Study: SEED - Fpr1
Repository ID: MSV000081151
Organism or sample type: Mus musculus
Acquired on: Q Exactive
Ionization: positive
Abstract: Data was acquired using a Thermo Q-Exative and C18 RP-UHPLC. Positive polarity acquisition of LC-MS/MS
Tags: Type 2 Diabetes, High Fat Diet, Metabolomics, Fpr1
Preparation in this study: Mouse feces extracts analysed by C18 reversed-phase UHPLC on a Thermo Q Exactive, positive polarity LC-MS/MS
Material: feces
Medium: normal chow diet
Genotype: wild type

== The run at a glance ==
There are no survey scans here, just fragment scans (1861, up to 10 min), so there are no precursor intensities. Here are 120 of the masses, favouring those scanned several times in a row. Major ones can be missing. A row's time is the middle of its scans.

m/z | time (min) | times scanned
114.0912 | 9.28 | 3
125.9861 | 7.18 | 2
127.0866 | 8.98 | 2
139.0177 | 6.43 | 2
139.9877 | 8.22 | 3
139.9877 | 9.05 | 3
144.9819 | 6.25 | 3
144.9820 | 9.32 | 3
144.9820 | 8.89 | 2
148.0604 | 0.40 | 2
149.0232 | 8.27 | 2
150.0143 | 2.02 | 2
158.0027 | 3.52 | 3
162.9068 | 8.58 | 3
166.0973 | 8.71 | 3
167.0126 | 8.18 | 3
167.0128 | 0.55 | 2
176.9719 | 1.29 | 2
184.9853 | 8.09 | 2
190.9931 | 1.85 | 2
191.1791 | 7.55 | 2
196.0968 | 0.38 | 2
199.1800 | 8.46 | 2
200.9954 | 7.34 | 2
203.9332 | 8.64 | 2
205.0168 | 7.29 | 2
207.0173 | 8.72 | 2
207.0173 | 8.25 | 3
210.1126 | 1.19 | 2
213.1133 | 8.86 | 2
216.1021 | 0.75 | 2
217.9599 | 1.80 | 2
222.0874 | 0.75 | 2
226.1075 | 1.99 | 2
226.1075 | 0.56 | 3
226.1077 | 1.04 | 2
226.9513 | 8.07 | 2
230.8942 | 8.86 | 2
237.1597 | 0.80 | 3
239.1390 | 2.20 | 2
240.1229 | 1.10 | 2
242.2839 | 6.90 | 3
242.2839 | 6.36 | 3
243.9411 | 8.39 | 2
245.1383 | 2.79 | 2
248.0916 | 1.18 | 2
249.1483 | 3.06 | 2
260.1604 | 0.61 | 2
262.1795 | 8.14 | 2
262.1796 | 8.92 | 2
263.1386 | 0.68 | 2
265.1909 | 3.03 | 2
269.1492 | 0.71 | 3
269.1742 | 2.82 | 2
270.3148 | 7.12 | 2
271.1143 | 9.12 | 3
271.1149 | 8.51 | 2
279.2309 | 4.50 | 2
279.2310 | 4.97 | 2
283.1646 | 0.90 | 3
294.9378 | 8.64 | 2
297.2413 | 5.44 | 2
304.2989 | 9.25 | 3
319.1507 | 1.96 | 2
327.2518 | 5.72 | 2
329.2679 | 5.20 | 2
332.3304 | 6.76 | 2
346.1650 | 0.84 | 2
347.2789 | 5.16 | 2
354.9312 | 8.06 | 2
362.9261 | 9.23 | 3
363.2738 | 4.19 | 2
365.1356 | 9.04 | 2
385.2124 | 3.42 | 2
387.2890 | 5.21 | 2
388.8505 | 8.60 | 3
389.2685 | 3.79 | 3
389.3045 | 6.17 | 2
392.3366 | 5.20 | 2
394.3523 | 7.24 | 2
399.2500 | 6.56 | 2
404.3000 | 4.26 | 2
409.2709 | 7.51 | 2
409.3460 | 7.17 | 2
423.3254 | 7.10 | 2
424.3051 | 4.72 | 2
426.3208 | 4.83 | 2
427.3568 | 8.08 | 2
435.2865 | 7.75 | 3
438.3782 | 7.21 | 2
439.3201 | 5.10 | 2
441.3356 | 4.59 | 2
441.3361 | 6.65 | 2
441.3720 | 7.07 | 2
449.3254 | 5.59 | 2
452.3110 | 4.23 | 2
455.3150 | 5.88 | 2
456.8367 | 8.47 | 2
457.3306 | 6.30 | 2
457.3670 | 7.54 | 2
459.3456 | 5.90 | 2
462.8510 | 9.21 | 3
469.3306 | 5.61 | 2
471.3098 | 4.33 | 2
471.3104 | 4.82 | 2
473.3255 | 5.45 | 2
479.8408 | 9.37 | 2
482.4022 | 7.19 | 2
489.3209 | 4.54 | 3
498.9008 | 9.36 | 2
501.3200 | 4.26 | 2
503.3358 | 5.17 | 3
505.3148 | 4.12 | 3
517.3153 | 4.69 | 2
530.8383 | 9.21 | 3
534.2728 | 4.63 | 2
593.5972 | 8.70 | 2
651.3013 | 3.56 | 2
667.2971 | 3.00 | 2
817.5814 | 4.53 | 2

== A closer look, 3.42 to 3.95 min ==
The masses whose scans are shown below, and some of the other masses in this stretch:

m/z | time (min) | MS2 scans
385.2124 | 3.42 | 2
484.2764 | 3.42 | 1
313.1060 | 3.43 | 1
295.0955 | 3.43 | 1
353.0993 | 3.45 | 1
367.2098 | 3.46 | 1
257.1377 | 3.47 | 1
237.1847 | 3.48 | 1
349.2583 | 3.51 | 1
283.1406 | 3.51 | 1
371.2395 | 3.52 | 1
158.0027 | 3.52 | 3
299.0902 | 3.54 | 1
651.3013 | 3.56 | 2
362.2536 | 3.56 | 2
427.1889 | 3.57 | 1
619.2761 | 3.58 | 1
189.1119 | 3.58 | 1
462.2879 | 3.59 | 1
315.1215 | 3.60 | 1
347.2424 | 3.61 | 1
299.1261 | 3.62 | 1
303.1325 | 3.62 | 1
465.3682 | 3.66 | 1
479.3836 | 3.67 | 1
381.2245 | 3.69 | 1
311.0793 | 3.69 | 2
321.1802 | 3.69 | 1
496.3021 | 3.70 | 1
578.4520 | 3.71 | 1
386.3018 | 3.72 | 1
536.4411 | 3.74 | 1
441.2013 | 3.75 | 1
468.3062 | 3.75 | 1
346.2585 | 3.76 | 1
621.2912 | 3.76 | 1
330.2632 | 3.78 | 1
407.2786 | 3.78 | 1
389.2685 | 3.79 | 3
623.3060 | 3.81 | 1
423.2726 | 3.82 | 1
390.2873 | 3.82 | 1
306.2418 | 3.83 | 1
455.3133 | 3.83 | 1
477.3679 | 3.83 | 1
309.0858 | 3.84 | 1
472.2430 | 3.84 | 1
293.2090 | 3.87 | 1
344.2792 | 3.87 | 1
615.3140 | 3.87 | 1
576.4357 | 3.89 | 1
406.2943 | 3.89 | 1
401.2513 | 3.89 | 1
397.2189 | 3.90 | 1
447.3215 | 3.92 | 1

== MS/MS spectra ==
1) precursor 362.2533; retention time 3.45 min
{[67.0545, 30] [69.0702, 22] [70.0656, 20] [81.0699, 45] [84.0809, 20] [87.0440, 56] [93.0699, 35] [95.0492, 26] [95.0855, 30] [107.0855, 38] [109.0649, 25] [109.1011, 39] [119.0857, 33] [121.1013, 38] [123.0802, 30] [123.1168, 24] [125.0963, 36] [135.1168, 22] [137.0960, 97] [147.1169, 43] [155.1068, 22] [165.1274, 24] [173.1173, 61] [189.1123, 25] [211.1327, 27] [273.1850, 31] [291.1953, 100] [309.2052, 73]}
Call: The ion is C18H36NO6+.
Fragment ions:
- m/z 309.2052 C18H29O4+ loss of 2 H2O + NH3
- m/z 291.1953 C18H27O3+
- m/z 273.1850 C18H25O2+
- m/z 189.1123 C9H17O4+ loss of C9H19NO2
- m/z 173.1173 C9H17O3+ loss of C9H19NO3
- m/z 165.1274 C11H17O+
- m/z 155.1068 C9H15O2+
- m/z 147.1169 C11H15+
- m/z 137.0960 C9H13O+
- m/z 135.1168 C10H15+
- m/z 125.0963 C8H13O+
- m/z 123.1168 C9H15+
- m/z 123.0802 C8H11O+
- m/z 121.1013 C9H13+
- m/z 119.0857 C9H11+
- m/z 109.1011 C8H13+
- m/z 109.0649 C7H9O+
- m/z 107.0855 C8H11+
- m/z 95.0855 C7H11+
- m/z 95.0492 C6H7O+
- m/z 93.0699 C7H9+
- m/z 87.0440 C4H7O2+
- m/z 81.0699 C6H9+
- m/z 69.0702 C5H9+
- m/z 67.0545 C5H7+

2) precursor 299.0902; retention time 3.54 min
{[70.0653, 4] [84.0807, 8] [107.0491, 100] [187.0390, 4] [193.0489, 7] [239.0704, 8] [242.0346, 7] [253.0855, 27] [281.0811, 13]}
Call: Ion C17H15O5+, likely [M+H]+ of C17H14O5; structure open.
Fragment ions:
- m/z 281.0811 C17H13O4+ loss of H2O
- m/z 253.0855 C16H13O3+ loss of CH2O2
- m/z 239.0704 C15H11O3+ loss of C2H4O2
- m/z 193.0489 C10H9O4+ loss of C7H6O
- m/z 187.0390 C11H7O3+ loss of C6H8O2
- m/z 107.0491 C7H7O+ loss of C10H8O4
Structure candidates for C17H14O5 [M+H]+, most likely first:
- 0.49 O=C1C=C(c2ccc(O)cc2O)C(Cc2ccc(O)cc2)O1
- 0.04 O=C(O)C=C1c2ccc(O)cc2OC1Cc1ccc(O)cc1
- 0.03 O=C1OC(Cc2ccc(O)cc2)C(c2ccc(O)cc2)=C1O
- 0.44 something else

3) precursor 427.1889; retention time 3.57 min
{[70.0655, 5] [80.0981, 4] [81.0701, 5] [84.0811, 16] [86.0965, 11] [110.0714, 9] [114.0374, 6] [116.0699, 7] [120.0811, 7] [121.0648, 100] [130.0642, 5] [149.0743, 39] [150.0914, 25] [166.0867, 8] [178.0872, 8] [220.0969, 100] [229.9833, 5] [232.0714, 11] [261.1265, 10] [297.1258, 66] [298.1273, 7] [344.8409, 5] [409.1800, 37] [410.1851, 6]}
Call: Ion C20H31N2O6S+, likely [M+H]+ of C20H30N2O6S; structure open. Class: Fatty Acyls.
Fragment ions:
- m/z 409.1800 C20H29N2O5S+ loss of H2O
- m/z 297.1258 C14H21N2O3S+ loss of C6H10O3
- m/z 232.0714 C13H12O4+•
- m/z 220.0969 C12H14NO3+
- m/z 178.0872 C10H12NO2+
- m/z 166.0867 C9H12NO2+
- m/z 150.0914 C9H12NO+
- m/z 149.0743 C5H13N2OS+
- m/z 130.0642 C9H8N+
- m/z 121.0648 C8H9O+
- m/z 120.0811 C8H10N+
- m/z 116.0699 C5H10NO2+
- m/z 114.0374 C5H8NS+
- m/z 86.0965 C5H12N+
- m/z 84.0811 C5H10N+
- m/z 81.0701 C6H9+
- m/z 70.0655 C4H8N+

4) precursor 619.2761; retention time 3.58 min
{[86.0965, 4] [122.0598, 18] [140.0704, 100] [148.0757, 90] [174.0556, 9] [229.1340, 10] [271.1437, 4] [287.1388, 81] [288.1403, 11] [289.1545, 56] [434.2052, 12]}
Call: Ion C33H39N4O8+, likely [M+H]+ of C33H38N4O8; structure open. Class: Tetrapyrroles and derivatives.
Fragment ions:
- m/z 289.1545 C16H21N2O3+
- m/z 287.1388 C16H19N2O3+
- m/z 271.1437 C16H19N2O2+
- m/z 229.1340 C14H17N2O+
- m/z 174.0556 C10H8NO2+
- m/z 148.0757 C9H10NO+
- m/z 140.0704 C7H10NO2+
- m/z 122.0598 C7H8NO+
- m/z 86.0965 C5H12N+
Structure candidates for C33H38N4O8 [M+H]+, most likely first:
- 0.19 C=CC1=C(C)C(Cc2[nH]c(C3c4[nH]c(CC5NC(=O)C(C)=C5CCO)c(C)c4C(=O)C3C(=O)O)c(CCC(=O)O)c2C)NC1=O (in silico)
- 0.81 something else

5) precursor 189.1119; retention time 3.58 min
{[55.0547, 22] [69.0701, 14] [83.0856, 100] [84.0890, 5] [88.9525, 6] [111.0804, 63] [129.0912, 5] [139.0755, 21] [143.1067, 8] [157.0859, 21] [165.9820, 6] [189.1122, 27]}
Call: [M+H]+ of C9H16O4; best candidate, uncertain: Suberic acid monomethyl ester, COC(=O)CCCCCCC(=O)O.
Fragment ions:
- m/z 189.1122 C9H17O4+ precursor
- m/z 157.0859 C8H13O3+ loss of CH4O
- m/z 143.1067 C8H15O2+ loss of CH2O2
- m/z 139.0755 C8H11O2+
- m/z 129.0912 C7H13O2+ loss of C2H4O2
- m/z 111.0804 C7H11O+ loss of C2H6O3
- m/z 83.0856 C6H11+ loss of C3H6O4
- m/z 69.0701 C5H9+ loss of C4H8O4
- m/z 55.0547 C4H7+ loss of C5H10O4
Structure candidates for C9H16O4 [M+H]+, most likely first:
- 0.57 Suberic acid monomethyl ester, COC(=O)CCCCCCC(=O)O
- 0.10 Azelaic acid, O=C(O)CCCCCCCC(=O)O
- 0.33 something else

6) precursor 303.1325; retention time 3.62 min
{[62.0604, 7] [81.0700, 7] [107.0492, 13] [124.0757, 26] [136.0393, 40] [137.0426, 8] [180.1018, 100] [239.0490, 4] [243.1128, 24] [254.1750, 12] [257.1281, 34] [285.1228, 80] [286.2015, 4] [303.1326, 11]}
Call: The ion is C16H19N2O4+.
Fragment ions:
- m/z 303.1326 C16H19N2O4+ precursor
- m/z 285.1228 C16H17N2O3+ loss of H2O
- m/z 257.1281 C15H17N2O2+ loss of CH2O2
- m/z 243.1128 C14H15N2O2+ loss of C2H4O2
- m/z 180.1018 C10H14NO2+ loss of C6H5NO2
- m/z 136.0393 C7H6NO2+ loss of C9H13NO2
- m/z 124.0757 C7H10NO+ loss of C9H9NO3
- m/z 107.0492 C7H7O+ loss of C9H12N2O3
- m/z 81.0700 C6H9+
- m/z 62.0604 C2H8NO+

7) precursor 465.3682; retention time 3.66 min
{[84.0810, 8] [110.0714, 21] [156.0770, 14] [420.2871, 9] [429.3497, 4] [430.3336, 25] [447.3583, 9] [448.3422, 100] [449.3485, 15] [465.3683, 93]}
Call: Tentative composition C27H49N2O4+. Class: Steroids and steroid derivatives.
Fragment ions:
- m/z 465.3683 C27H49N2O4+ precursor
- m/z 448.3422 C27H46NO4+ loss of NH3
- m/z 447.3583 C27H47N2O3+ loss of H2O
- m/z 430.3336 C27H44NO3+ loss of H2O + NH3
- m/z 429.3497 C27H45N2O2+ loss of 2 H2O
- m/z 84.0810 C5H10N+

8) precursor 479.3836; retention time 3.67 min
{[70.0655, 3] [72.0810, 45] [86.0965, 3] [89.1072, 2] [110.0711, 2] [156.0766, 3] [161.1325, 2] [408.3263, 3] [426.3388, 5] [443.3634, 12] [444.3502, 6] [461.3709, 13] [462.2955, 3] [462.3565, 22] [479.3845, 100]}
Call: Ion C28H51N2O4+, likely [M+H]+ of C28H50N2O4; structure open. Class: Steroids and steroid derivatives.
Fragment ions:
- m/z 479.3845 C28H51N2O4+ precursor
- m/z 462.3565 C28H48NO4+ loss of NH3
- m/z 461.3709 C28H49N2O3+ loss of H2O
- m/z 443.3634 C28H47N2O2+ loss of 2 H2O
- m/z 426.3388 C28H44NO2+ loss of 2 H2O + NH3
- m/z 408.3263 C28H42NO+
- m/z 161.1325 C12H17+
- m/z 89.1072 C4H13N2+
- m/z 86.0965 C5H12N+
- m/z 72.0810 C4H10N+
- m/z 70.0655 C4H8N+
Structure candidates for C28H50N2O4 [M+H]+, most likely first:
- 0.17 CC(CCC(=O)NCCCCN)C1CCC2C3C(O)C(O)C4CC(O)CCC4(C)C3CCC12C (in silico)
- 0.04 Putrescine-CA, CC(CCC(=O)NCCCCN)C1CCC2C3C(O)CC4CC(O)CCC4(C)C3CC(O)C12C
- 0.79 something else

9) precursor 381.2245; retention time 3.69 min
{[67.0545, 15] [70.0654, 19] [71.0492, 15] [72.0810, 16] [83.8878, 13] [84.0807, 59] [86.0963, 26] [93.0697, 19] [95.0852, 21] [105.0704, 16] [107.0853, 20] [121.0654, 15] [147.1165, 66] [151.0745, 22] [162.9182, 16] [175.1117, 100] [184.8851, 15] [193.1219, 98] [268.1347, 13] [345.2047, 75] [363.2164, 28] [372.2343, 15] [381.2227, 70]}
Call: Mass differences fit 2 H2O to 345.2047. Low-mass fragments fit 147.1165 C11H15+, 121.0654 C8H9O+, 107.0853 C8H11+, 105.0704 C8H9+, 95.0852 C7H11+, 93.0697 C7H9+, 86.0963 C5H12N+, 84.0807 C5H10N+, 72.0810 C4H10N+, 70.0654 C4H8N+, 67.0545 C5H7+. Often a marker: 86.0963 (leucine or isoleucine immonium), 84.0807 (lysine or pipecolate immonium), 70.0654 (proline immonium); isomers are possible.

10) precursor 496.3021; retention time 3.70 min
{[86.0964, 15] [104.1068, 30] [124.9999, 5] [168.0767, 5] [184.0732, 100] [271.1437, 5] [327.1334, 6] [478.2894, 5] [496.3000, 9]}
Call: [M+H]+ of PC 15:0, C23H46NO8P.
Fragment ions:
- m/z 496.3000 C23H47NO8P+ precursor
- m/z 184.0732 C5H15NO4P+
- m/z 124.9999 C2H6O4P+
- m/z 104.1068 C5H14NO+
- m/z 86.0964 C5H12N+

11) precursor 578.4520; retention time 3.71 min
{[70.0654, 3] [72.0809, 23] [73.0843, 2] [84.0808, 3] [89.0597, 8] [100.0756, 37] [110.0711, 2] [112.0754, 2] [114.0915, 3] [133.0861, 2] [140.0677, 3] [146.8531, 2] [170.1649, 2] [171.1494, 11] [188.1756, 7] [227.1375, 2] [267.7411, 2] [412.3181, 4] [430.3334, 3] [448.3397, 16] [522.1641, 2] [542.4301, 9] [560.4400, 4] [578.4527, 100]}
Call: Ion C33H60N3O5+, likely [M+H]+ of C33H59N3O5; structure open. Class: Steroids and steroid derivatives.
Fragment ions:
- m/z 578.4527 C33H60N3O5+ precursor
- m/z 560.4400 C33H58N3O4+ loss of H2O
- m/z 542.4301 C33H56N3O3+ loss of 2 H2O
- m/z 448.3397 C27H46NO4+ loss of C6H14N2O
- m/z 430.3334 C27H44NO3+ loss of C6H16N2O2
- m/z 412.3181 C22H42N3O4+ loss of C11H18O
- m/z 227.1375 C11H19N2O3+
- m/z 188.1756 C9H22N3O+
- m/z 171.1494 C9H19N2O+
- m/z 170.1649 C9H20N3+
- m/z 114.0915 C6H12NO+
- m/z 112.0754 C6H10NO+
- m/z 110.0711 C5H8N3+
- m/z 100.0756 C5H10NO+
- m/z 84.0808 C5H10N+
- m/z 72.0809 C4H10N+
- m/z 70.0654 C4H8N+
Structure candidates for C33H59N3O5 [M+H]+, most likely first:
- 0.30 CC(=O)NCCCCNCCCNC(=O)CCC(C)C1CCC2C3C(O)C(O)C4CC(O)CCC4(C)C3CCC12C
- 0.04 CC(=O)NCCCNCCCCNC(=O)CCC(C)C1CCC2C3C(O)CC4CC(O)CCC4(C)C3CC(O)C12C (in silico)
- 0.03 CC(=O)NCCCNCCCCNC(=O)CCC(C)C1CCC2C3C(O)C(O)C4CC(O)CCC4(C)C3CCC12C (in silico)
- 0.63 something else

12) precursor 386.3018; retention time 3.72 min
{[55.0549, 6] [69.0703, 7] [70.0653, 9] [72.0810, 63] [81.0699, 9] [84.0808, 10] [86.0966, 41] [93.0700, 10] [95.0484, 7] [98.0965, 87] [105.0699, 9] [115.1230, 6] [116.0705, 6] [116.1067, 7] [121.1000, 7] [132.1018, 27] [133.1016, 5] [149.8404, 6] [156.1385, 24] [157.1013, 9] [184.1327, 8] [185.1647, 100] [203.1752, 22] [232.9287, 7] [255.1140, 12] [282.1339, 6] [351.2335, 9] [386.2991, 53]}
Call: Tentative formulas, best first: C20H40N3O4+, score 0.16. Low-mass fragments fit 157.1013 C12H13+, 156.1385 C9H18NO+, 133.1016 C10H13+, 116.0705 C5H10NO2+, 115.1230 C6H15N2+, 105.0699 C8H9+, 98.0965 C6H12N+, 93.0700 C7H9+, 86.0966 C5H12N+, 84.0808 C5H10N+, 81.0699 C6H9+, 72.0810 C4H10N+, 70.0653 C4H8N+, 69.0703 C5H9+, 55.0549 C4H7+. Often a marker: 86.0966 (leucine or isoleucine immonium); isomers are possible.

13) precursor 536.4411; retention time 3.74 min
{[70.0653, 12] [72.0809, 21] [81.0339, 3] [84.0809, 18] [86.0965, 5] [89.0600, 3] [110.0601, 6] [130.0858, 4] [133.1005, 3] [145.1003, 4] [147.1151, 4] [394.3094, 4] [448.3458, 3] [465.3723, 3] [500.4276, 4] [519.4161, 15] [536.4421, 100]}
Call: Tentative composition C31H58N3O4+.
Fragment ions:
- m/z 536.4421 C31H58N3O4+ precursor
- m/z 519.4161 C31H55N2O4+ loss of NH3
- m/z 394.3094 C24H42O4+•
- m/z 145.1003 C11H13+
- m/z 133.1005 C10H13+
- m/z 130.0858 C6H12NO2+
- m/z 110.0601 C6H8NO+
- m/z 86.0965 C5H12N+
- m/z 84.0809 C5H10N+
- m/z 81.0339 C5H5O+
- m/z 72.0809 C4H10N+
- m/z 70.0653 C4H8N+

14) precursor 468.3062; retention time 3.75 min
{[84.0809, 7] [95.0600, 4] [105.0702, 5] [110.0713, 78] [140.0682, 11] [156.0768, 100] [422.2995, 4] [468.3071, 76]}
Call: Ion C24H42N3O6+, likely [M+H]+ of C24H41N3O6; structure open. Class: Carboxylic acids and derivatives.
Fragment ions:
- m/z 468.3071 C24H42N3O6+ precursor
- m/z 422.2995 C23H40N3O4+ loss of CH2O2
- m/z 156.0768 C6H10N3O2+
- m/z 110.0713 C5H8N3+
- m/z 105.0702 C8H9+
- m/z 95.0600 C5H7N2+
- m/z 84.0809 C5H10N+

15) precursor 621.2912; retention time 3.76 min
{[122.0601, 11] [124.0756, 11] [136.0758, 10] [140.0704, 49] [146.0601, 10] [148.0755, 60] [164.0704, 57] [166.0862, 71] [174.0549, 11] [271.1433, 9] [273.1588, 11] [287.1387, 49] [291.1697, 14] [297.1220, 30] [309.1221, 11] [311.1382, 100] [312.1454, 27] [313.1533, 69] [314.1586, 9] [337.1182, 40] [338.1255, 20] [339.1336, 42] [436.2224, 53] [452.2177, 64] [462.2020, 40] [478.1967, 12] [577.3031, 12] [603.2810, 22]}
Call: Ion C33H41N4O8+, likely [M+H]+ of C33H40N4O8; structure open. Class: Tetrapyrroles and derivatives.
Fragment ions:
- m/z 603.2810 C33H39N4O7+ loss of H2O
- m/z 577.3031 C32H41N4O6+ loss of CO2
- m/z 478.1967 C26H28N3O6+ loss of C7H13NO2
- m/z 462.2020 C26H28N3O5+ loss of C7H13NO3
- m/z 452.2177 C25H30N3O5+ loss of C8H11NO3
- m/z 436.2224 C25H30N3O4+ loss of C8H11NO4
- m/z 339.1336 C19H19N2O4+
- m/z 337.1182 C19H17N2O4+
- m/z 313.1533 C18H21N2O3+
- m/z 312.1454 C15H22NO6+
- m/z 311.1382 C18H19N2O3+
- m/z 309.1221 C18H17N2O3+
- m/z 297.1220 C17H17N2O3+
- m/z 291.1697 C16H23N2O3+
- m/z 287.1387 C16H19N2O3+
- m/z 273.1588 C16H21N2O2+
- m/z 271.1433 C16H19N2O2+
- m/z 174.0549 C10H8NO2+
- m/z 166.0862 C9H12NO2+
- m/z 164.0704 C9H10NO2+
- m/z 148.0755 C9H10NO+
- m/z 146.0601 C9H8NO+
- m/z 140.0704 C7H10NO2+
- m/z 136.0758 C8H10NO+
- m/z 124.0756 C7H10NO+
- m/z 122.0601 C7H8NO+

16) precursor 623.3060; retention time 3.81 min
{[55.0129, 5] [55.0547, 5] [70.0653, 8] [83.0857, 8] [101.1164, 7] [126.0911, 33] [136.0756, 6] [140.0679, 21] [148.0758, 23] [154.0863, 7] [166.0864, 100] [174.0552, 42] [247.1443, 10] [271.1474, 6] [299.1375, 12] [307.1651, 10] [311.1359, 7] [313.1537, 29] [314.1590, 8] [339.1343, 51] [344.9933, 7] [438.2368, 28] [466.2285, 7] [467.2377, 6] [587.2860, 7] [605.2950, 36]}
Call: Ion C33H43N4O8+, likely [M+H]+ of C33H42N4O8; structure open. Class: Tetrapyrroles and derivatives.
Fragment ions:
- m/z 605.2950 C33H41N4O7+ loss of H2O
- m/z 587.2860 C33H39N4O6+ loss of 2 H2O
- m/z 467.2377 C23H35N2O8+ loss of C10H8N2
- m/z 438.2368 C25H32N3O4+ loss of C8H11NO4
- m/z 339.1343 C19H19N2O4+
- m/z 313.1537 C18H21N2O3+
- m/z 311.1359 C13H19N4O5+
- m/z 307.1651 C16H23N2O4+
- m/z 299.1375 C17H19N2O3+
- m/z 271.1474 C21H19+
- m/z 247.1443 C14H19N2O2+
- m/z 174.0552 C10H8NO2+
- m/z 166.0864 C9H12NO2+
- m/z 154.0863 C8H12NO2+
- m/z 148.0758 C9H10NO+
- m/z 136.0756 C8H10NO+
- m/z 126.0911 C7H12NO+
- m/z 83.0857 C6H11+
- m/z 70.0653 C4H8N+
- m/z 55.0547 C4H7+

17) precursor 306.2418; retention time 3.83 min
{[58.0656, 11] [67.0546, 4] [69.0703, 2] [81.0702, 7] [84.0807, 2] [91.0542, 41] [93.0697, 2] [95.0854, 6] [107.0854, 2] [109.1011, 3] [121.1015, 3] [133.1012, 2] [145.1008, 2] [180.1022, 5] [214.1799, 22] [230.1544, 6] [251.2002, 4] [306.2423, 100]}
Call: Ion C19H32NO2+, likely [M]+ of C19H32NO2; structure open.
Fragment ions:
- m/z 306.2423 C19H32NO2+ precursor
- m/z 251.2002 C16H27O2+ loss of C3H5N
- m/z 214.1799 C12H24NO2+ loss of C7H8
- m/z 180.1022 C10H14NO2+ loss of C9H18
- m/z 145.1008 C11H13+ loss of C8H19NO2
- m/z 133.1012 C10H13+ loss of C9H19NO2
- m/z 121.1015 C9H13+ loss of C10H19NO2
- m/z 109.1011 C8H13+ loss of C11H19NO2
- m/z 107.0854 C8H11+ loss of C11H21NO2
- m/z 95.0854 C7H11+
- m/z 93.0697 C7H9+
- m/z 91.0542 C7H7+
- m/z 84.0807 C5H10N+
- m/z 81.0702 C6H9+
- m/z 69.0703 C5H9+
- m/z 67.0546 C5H7+
- m/z 58.0656 C3H8N+
Structure candidates for C19H32NO2 [M]+, most likely first:
- 0.21 C[N+](C)(CCCCCCCCCC(=O)O)Cc1ccccc1 (in silico)
- 0.79 something else

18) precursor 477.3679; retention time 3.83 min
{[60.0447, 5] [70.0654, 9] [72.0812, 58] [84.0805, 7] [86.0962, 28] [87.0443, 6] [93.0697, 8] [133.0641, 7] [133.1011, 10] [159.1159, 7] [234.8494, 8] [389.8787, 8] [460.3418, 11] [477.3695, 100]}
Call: Tentative composition C28H49N2O4+.
Fragment ions:
- m/z 477.3695 C28H49N2O4+ precursor
- m/z 460.3418 C28H46NO4+ loss of NH3
- m/z 159.1159 C12H15+
- m/z 133.1011 C10H13+
- m/z 133.0641 C9H9O+
- m/z 93.0697 C7H9+
- m/z 87.0443 C4H7O2+
- m/z 86.0962 C5H12N+
- m/z 84.0805 C5H10N+
- m/z 72.0812 C4H10N+
- m/z 70.0654 C4H8N+
- m/z 60.0447 C2H6NO+

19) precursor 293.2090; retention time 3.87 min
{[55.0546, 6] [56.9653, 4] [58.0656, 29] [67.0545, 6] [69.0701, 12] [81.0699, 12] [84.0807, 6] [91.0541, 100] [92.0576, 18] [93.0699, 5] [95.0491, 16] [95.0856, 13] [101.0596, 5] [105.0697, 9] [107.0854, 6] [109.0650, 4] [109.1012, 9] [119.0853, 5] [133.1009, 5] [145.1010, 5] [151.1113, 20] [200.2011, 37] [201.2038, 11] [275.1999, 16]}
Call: Ion C18H29O3+, likely [M+H]+ of C18H28O3; structure open. Class: Fatty Acyls.
Fragment ions:
- m/z 275.1999 C18H27O2+ loss of H2O
- m/z 151.1113 C10H15O+ loss of C8H14O2
- m/z 145.1010 C11H13+ loss of C7H16O3
- m/z 133.1009 C10H13+ loss of C8H16O3
- m/z 119.0853 C9H11+ loss of C9H18O3
- m/z 109.1012 C8H13+ loss of C10H16O3
- m/z 109.0650 C7H9O+ loss of C11H20O2
- m/z 107.0854 C8H11+ loss of C10H18O3
- m/z 105.0697 C8H9+ loss of C10H20O3
- m/z 101.0596 C5H9O2+ loss of C13H20O
- m/z 95.0856 C7H11+ loss of C11H18O3
- m/z 95.0491 C6H7O+ loss of C12H22O2
- m/z 93.0699 C7H9+
- m/z 91.0541 C7H7+
- m/z 81.0699 C6H9+
- m/z 69.0701 C5H9+
- m/z 67.0545 C5H7+
- m/z 55.0546 C4H7+

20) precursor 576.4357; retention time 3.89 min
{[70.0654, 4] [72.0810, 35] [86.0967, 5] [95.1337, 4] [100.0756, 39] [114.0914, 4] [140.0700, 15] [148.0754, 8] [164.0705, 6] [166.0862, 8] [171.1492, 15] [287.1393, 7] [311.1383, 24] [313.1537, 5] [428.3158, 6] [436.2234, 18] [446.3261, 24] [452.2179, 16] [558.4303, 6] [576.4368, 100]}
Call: Ion C33H58N3O5+, likely [M+H]+ of C33H57N3O5; structure open.
Fragment ions:
- m/z 576.4368 C33H58N3O5+ precursor
- m/z 446.3261 C27H44NO4+ loss of C6H14N2O
- m/z 428.3158 C27H42NO3+ loss of C6H16N2O2
- m/z 313.1537 C18H21N2O3+
- m/z 311.1383 C18H19N2O3+
- m/z 287.1393 C16H19N2O3+
- m/z 171.1492 C9H19N2O+
- m/z 166.0862 C9H12NO2+
- m/z 164.0705 C9H10NO2+
- m/z 148.0754 C9H10NO+
- m/z 140.0700 C7H10NO2+
- m/z 114.0914 C6H12NO+
- m/z 100.0756 C5H10NO+
- m/z 86.0967 C5H12N+
- m/z 72.0810 C4H10N+
- m/z 70.0654 C4H8N+
Structure candidates for C33H57N3O5 [M+H]+, most likely first:
- 0.12 CC(=O)NCCCCNCCCNC(=O)CCC(C)C1CCC2C3C(O)CC4CC(O)CCC4(C)C3CC(=O)C12C (in silico)
- 0.03 CC(=O)NCCCNCCCCNC(=O)CCC(C)C1CCC2C3C(O)CC4CC(O)CCC4(C)C3CC(=O)C12C (in silico)
- 0.85 something else

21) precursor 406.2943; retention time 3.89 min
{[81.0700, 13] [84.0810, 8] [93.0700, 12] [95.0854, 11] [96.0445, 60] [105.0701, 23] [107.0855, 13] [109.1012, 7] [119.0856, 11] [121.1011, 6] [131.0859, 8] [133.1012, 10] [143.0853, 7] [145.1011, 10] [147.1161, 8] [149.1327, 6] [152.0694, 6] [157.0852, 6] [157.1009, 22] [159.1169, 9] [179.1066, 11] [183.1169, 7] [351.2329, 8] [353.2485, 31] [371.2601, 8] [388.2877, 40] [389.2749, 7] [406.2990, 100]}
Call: Low-mass fragments fit 159.1169 C12H15+, 157.1009 C12H13+, 149.1327 C11H17+, 147.1161 C11H15+, 145.1011 C11H13+, 143.0853 C11H11+, 133.1012 C10H13+, 131.0859 C10H11+, 121.1011 C9H13+, 119.0856 C9H11+, 109.1012 C8H13+, 107.0855 C8H11+, 105.0701 C8H9+, 95.0854 C7H11+, 93.0700 C7H9+, 84.0810 C5H10N+, 81.0700 C6H9+.

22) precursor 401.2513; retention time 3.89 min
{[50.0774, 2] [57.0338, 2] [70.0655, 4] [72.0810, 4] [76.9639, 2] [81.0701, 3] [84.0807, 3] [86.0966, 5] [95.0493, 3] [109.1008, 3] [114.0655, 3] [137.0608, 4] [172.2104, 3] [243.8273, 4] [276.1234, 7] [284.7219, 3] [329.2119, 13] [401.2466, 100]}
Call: Low-mass fragments fit 114.0655 C4H8N3O+, 109.1008 C8H13+, 86.0966 C5H12N+, 84.0807 C5H10N+, 81.0701 C6H9+, 72.0810 C4H10N+, 70.0655 C4H8N+, 57.0338 C3H5O+. Often a marker: 86.0966 (leucine or isoleucine immonium), 84.0807 (lysine or pipecolate immonium), 70.0655 (proline immonium); isomers are possible.

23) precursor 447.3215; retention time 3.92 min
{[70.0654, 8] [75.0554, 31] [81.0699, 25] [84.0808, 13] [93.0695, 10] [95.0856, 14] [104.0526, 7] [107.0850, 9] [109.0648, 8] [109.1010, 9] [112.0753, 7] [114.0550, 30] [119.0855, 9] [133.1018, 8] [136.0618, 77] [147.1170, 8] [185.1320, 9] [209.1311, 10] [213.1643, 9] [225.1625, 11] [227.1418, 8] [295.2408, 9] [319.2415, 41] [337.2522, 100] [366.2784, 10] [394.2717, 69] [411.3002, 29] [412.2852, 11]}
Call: Tentative composition C26H43N2O4+.
Fragment ions:
- m/z 412.2852 C26H38NO3+ loss of H2O + NH3
- m/z 411.3002 C26H39N2O2+ loss of 2 H2O
- m/z 394.2717 C26H36NO2+ loss of 2 H2O + NH3
- m/z 366.2784 C25H36NO+
- m/z 337.2522 C24H33O+
- m/z 319.2415 C24H31+
- m/z 295.2408 C22H31+ loss of C4H12N2O4
- m/z 227.1418 C16H19O+
- m/z 225.1625 C17H21+
- m/z 213.1643 C16H21+
- m/z 209.1311 C16H17+
- m/z 185.1320 C14H17+
- m/z 147.1170 C11H15+
- m/z 133.1018 C10H13+
- m/z 119.0855 C9H11+
- m/z 114.0550 C5H8NO2+
- m/z 112.0753 C6H10NO+
- m/z 109.1010 C8H13+
- m/z 109.0648 C7H9O+
- m/z 107.0850 C8H11+
- m/z 95.0856 C7H11+
- m/z 93.0695 C7H9+
- m/z 84.0808 C5H10N+
- m/z 81.0699 C6H9+
- m/z 75.0554 C2H7N2O+
- m/z 70.0654 C4H8N+

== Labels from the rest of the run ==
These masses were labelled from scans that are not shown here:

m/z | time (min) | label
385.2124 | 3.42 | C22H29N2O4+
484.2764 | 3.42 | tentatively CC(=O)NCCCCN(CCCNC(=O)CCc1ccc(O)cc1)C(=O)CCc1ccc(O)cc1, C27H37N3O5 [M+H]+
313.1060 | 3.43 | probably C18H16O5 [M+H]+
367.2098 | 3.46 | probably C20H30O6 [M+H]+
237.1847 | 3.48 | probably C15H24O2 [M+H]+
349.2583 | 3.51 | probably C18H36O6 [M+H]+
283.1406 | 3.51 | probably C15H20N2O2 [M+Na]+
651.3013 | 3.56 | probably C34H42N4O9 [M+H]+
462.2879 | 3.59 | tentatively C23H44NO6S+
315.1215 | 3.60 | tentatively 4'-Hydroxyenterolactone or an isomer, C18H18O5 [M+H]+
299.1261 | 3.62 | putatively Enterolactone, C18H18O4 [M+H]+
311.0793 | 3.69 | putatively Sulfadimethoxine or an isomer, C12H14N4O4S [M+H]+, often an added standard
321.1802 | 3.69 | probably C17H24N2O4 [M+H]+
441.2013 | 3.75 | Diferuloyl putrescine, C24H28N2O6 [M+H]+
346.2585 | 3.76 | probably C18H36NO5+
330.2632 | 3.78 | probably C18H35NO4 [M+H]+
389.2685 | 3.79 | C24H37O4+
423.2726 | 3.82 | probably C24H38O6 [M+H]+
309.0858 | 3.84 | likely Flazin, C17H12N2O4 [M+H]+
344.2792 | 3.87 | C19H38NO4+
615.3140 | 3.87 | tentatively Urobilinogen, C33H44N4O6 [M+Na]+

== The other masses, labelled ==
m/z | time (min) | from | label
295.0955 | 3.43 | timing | probably [M+H-H2O]+ of the molecule that gives 313.1060 (C18H16O5)
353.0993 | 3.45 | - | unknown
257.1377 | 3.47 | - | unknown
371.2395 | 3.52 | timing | probably [M+Na]+ of the molecule that gives 349.2583 (C18H36O6)
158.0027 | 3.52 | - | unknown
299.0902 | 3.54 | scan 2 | probably C17H14O5 [M+H]+
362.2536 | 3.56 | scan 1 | C18H36NO6+
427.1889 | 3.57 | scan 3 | probably C20H30N2O6S [M+H]+
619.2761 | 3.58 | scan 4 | probably C33H38N4O8 [M+H]+
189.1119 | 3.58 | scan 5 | tentatively Suberic acid monomethyl ester, C9H16O4 [M+H]+
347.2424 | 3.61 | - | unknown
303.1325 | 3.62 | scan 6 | C16H19N2O4+
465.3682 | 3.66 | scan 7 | tentatively C27H49N2O4+
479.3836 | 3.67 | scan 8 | probably C28H50N2O4 [M+H]+
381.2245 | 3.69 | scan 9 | unknown
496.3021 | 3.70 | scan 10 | PC 15:0, C23H46NO8P [M+H]+
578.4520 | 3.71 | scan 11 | probably C33H59N3O5 [M+H]+
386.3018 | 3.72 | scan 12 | unknown
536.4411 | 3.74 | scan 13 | tentatively C31H58N3O4+
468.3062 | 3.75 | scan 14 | probably C24H41N3O6 [M+H]+
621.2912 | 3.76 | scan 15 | probably C33H40N4O8 [M+H]+
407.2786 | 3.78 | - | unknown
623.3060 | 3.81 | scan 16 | probably C33H42N4O8 [M+H]+
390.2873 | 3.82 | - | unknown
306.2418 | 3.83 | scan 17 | probably C19H32NO2 [M]+
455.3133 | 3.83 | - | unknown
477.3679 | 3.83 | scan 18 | tentatively C28H49N2O4+
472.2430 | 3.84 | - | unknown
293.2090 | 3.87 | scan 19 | probably C18H28O3 [M+H]+
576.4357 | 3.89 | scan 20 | probably C33H57N3O5 [M+H]+
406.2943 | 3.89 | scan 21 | unknown
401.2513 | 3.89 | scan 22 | unknown
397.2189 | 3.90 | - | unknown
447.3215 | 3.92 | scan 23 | tentatively C26H43N2O4+

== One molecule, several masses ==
- At 3.43 min, 2 masses probably come from one molecule, C18H16O5: 313.1060 [M+H]+ and 295.0955 [M+H-H2O]+.
- At 3.51 min, 2 masses probably come from one molecule, C18H36O6: 349.2583 [M+H]+ and 371.2395 [M+Na]+.